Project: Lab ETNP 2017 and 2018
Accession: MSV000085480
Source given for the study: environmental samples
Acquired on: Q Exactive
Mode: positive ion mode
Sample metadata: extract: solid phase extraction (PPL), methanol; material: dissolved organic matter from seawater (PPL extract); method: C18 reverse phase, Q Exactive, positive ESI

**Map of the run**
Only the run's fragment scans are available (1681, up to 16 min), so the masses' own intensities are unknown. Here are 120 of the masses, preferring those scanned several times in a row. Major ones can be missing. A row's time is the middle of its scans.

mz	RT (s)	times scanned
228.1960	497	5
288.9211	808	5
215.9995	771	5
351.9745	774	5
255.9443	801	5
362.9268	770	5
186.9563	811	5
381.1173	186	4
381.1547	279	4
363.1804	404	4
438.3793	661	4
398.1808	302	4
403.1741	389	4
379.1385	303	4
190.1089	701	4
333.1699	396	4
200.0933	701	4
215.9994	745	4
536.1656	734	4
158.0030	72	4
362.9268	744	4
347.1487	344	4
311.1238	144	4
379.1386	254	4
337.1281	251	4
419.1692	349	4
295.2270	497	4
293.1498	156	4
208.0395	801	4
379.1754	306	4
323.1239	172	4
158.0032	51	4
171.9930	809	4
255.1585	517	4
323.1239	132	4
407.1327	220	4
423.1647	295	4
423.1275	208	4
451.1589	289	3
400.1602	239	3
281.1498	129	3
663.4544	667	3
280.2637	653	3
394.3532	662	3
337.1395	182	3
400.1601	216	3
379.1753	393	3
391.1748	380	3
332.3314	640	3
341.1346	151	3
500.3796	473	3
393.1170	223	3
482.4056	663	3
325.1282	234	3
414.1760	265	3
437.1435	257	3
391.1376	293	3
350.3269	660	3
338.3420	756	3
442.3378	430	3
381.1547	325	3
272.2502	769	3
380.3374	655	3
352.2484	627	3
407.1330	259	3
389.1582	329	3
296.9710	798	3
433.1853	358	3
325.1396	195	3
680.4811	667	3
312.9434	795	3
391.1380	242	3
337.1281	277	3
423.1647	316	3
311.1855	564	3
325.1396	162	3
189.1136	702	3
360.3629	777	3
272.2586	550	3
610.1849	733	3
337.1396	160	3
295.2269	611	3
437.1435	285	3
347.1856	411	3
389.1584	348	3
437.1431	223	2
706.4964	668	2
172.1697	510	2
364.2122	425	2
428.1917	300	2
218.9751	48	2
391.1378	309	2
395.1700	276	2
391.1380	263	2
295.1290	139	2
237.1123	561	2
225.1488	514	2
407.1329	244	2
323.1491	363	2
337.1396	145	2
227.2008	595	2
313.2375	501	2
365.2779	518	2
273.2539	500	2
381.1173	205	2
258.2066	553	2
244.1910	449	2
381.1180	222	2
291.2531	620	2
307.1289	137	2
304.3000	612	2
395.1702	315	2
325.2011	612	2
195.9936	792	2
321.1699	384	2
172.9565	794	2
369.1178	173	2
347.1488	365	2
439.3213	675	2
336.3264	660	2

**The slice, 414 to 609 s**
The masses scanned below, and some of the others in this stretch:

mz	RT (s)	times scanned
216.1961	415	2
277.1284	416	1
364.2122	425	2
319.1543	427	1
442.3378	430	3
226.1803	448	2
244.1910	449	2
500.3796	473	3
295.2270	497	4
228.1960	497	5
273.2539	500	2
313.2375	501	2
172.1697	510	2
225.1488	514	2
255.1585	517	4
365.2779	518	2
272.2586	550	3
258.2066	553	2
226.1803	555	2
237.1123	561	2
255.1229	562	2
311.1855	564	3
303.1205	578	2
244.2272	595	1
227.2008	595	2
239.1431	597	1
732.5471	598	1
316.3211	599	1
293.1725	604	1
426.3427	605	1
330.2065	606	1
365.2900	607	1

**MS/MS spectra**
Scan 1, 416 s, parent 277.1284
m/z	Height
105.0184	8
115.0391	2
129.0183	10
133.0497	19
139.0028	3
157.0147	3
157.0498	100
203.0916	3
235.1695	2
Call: Neutral formula C12H20O7 ([M+H]+); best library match Triethyl citrate, SMILES C(C(=O)OCC)C(O)(CC(=O)OCC)C(=O)OCC.
Assigned peaks: 203.0916: C9H15O5+ | 157.0498: C7H9O4+ | 133.0497: C5H9O4+ | 129.0183: C5H5O4+ | 115.0391: C5H7O3+ | 105.0184: C3H5O4+

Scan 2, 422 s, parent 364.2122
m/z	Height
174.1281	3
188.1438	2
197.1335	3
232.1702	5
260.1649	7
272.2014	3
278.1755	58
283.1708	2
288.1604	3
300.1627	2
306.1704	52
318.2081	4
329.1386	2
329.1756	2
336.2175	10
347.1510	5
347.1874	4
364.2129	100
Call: Composition C20H30NO5+; not identified further. (p = 0.99).
Assigned peaks: 364.2129: C20H30NO5+ (precursor) | 336.2175: C19H30NO4+ | 306.1704: C17H24NO4+ | 288.1604: C17H22NO3+ | 278.1755: C16H24NO3+ | 272.2014: C18H26NO+ | 260.1649: C16H22NO2+ | 232.1702: C15H22NO+ | 197.1335: C15H17+ | 188.1438: C13H18N+ | 174.1281: C12H16N+

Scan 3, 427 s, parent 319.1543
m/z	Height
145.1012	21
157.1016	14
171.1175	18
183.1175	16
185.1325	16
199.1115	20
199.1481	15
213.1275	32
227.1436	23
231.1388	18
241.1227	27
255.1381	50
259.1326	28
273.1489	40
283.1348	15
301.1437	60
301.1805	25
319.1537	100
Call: Composition C18H23O5+; not identified further. (p = 1.00).
Assigned peaks: 319.1537: C18H23O5+ (precursor) | 301.1437: C18H21O4+ | 273.1489: C17H21O3+ | 259.1326: C16H19O3+ | 255.1381: C17H19O2+ | 241.1227: C16H17O2+ | 231.1388: C15H19O2+ | 227.1436: C16H19O+ | 213.1275: C15H17O+ | 199.1481: C15H19+ | 199.1115: C14H15O+ | 185.1325: C14H17+ | 183.1175: C14H15+ | 171.1175: C13H15+ | 157.1016: C12H13+ | 145.1012: C11H13+

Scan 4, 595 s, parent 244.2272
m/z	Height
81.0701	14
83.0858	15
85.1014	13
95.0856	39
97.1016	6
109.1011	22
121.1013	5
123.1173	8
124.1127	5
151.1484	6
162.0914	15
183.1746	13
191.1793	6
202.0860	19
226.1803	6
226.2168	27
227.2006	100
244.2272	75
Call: [M+H]+ of C14H29NO2; probably N-lauroylethanolamine, CCCCCCCCCCCC(=O)NCCO or a near isomer. (p = 0.71).
Assigned peaks: 244.2272: C14H30NO2+ (precursor) | 227.2006: C14H27O2+ | 226.2168: C14H28NO+ | 191.1793: C14H23+ | 183.1746: C12H23O+ | 151.1484: C11H19+ | 124.1127: C8H14N+ | 123.1173: C9H15+ | 121.1013: C9H13+ | 109.1011: C8H13+ | 97.1016: C7H13+ | 95.0856: C7H11+ | 85.1014: C6H13+ | 83.0858: C6H11+ | 81.0701: C6H9+

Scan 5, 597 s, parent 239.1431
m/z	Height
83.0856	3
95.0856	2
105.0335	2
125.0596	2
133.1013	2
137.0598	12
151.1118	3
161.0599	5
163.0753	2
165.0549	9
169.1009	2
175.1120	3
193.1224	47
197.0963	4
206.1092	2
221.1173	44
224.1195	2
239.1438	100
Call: Ion formula probably C17H19O+. This scan alone may not settle the call. Much of the strong signal is not assigned to this ion.

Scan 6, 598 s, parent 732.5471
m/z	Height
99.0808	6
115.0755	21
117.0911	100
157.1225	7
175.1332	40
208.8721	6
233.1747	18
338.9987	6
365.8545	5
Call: [M+NH4]+ of C36H74O13, probably PPG (12), CC(O)COC(C)COC(C)COC(C)COC(C)COC(C)COC(C)COC(C)COC(C)COC(C)COC(C)COC(C)CO. (p = 0.88). Class: Organooxygen compounds.
Assigned peaks: 233.1747: C12H25O4+ | 175.1332: C9H19O3+ | 157.1225: C9H17O2+ | 117.0911: C6H13O2+ | 115.0755: C6H11O2+ | 99.0808: C6H11O+
Chance of each structure for C36H74O13 [M+NH4]+: PPG (12), CC(O)COC(C)COC(C)COC(C)COC(C)COC(C)COC(C)COC(C)COC(C)COC(C)COC(C)COC(C)CO: 0.88 | not listed: 0.12

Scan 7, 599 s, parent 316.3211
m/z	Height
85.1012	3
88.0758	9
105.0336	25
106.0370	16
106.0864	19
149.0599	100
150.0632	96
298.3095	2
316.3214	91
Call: Composition C19H42NO2+; not identified further.

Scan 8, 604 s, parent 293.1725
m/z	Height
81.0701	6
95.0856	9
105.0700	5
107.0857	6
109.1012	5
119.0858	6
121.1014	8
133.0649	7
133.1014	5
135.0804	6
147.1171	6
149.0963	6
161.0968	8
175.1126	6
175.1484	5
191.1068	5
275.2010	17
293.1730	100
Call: C15H26NaO4+; most likely C15H26O4 as [M+Na]+. No structure assigned. This scan alone may not settle the call. (p = 0.77).
Assigned peaks: 293.1730: C15H26NaO4+ (precursor) | 191.1068: C12H15O2+ | 175.1484: C13H19+ | 175.1126: C12H15O+ | 161.0968: C11H13O+ | 149.0963: C10H13O+ | 147.1171: C11H15+ | 135.0804: C9H11O+ | 133.1014: C10H13+ | 133.0649: C9H9O+ | 121.1014: C9H13+ | 119.0858: C9H11+ | 109.1012: C8H13+ | 107.0857: C8H11+ | 105.0700: C8H9+ | 95.0856: C7H11+ | 81.0701: C6H9+

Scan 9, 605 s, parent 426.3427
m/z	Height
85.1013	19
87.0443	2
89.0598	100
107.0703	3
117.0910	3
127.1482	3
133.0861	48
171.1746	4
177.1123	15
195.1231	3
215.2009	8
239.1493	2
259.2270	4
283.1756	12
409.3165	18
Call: Tentatively CCCCCCCCCOCCOCCOCCOCCOCCOCCO (C21H44O7, [M+NH4]+). (p = 0.66).
Assigned peaks: 409.3165: C21H45O7+ | 283.1756: C12H27O7+ | 215.2009: C13H27O2+ | 177.1123: C8H17O4+ | 171.1746: C11H23O+ | 133.0861: C6H13O3+ | 89.0598: C4H9O2+ | 85.1013: C6H13+
Chance of each structure for C21H44O7 [M+NH4]+: CCCCCCCCCOCCOCCOCCOCCOCCOCCO: 0.66 | not listed: 0.34

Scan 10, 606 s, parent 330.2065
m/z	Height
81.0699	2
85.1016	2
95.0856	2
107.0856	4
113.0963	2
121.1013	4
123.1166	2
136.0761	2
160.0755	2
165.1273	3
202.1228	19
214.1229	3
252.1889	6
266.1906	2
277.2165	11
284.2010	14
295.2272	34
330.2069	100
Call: C20H28NO3+; most likely C20H27NO3 as [M+H]+. No structure assigned.

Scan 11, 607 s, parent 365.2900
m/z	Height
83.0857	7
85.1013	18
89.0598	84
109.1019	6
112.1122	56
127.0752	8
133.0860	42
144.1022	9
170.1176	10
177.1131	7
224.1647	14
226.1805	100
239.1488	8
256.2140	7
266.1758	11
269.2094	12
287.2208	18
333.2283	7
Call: Ion formula probably C19H41O6+. This ion alone may not settle the call.

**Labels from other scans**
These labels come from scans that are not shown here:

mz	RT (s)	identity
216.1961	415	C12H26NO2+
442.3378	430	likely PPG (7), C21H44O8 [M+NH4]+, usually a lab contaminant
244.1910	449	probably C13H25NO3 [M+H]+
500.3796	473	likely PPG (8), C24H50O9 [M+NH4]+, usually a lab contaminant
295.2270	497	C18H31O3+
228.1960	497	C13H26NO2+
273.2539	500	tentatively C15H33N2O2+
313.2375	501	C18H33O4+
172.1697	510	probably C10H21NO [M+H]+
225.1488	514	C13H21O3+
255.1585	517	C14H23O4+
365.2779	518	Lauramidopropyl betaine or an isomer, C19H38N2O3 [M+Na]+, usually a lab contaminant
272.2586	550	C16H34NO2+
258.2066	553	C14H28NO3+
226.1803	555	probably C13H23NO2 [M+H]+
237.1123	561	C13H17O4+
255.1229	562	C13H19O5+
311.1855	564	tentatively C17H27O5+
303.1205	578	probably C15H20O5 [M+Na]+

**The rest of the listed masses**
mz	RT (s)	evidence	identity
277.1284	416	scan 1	putatively Triethyl citrate, C12H20O7 [M+H]+, usually a lab contaminant
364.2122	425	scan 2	C20H30NO5+
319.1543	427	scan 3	C18H23O5+
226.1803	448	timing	probably [M+H-H2O]+ of the molecule that gives 244.1910 (C13H25NO3)
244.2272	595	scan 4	likely N-lauroylethanolamine or an isomer, C14H29NO2 [M+H]+
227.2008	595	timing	probably [M+H-NH3]+ of the molecule that gives 244.2272 (likely N-lauroylethanolamine or an isomer)
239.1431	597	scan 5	tentatively C17H19O+ (the spectrum may be mixed)
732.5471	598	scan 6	likely PPG (12), C36H74O13 [M+NH4]+, usually a lab contaminant
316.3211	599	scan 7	probably C19H42NO2+
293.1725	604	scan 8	probably C15H26O4 [M+Na]+
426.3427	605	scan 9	tentatively CCCCCCCCCOCCOCCOCCOCCOCCOCCO, C21H44O7 [M+NH4]+, usually a lab contaminant
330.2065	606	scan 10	probably C20H27NO3 [M+H]+
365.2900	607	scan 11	tentatively C19H41O6+

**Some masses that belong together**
- At 449 s, 2 masses probably come from one molecule, C13H25NO3: 244.1910 [M+H]+ and 226.1803 [M+H-H2O]+.
- At 595 s, 2 masses probably come from one molecule, likely N-lauroylethanolamine or an isomer (C14H29NO2): 244.2272 [M+H]+ and 227.2008 [M+H-NH3]+.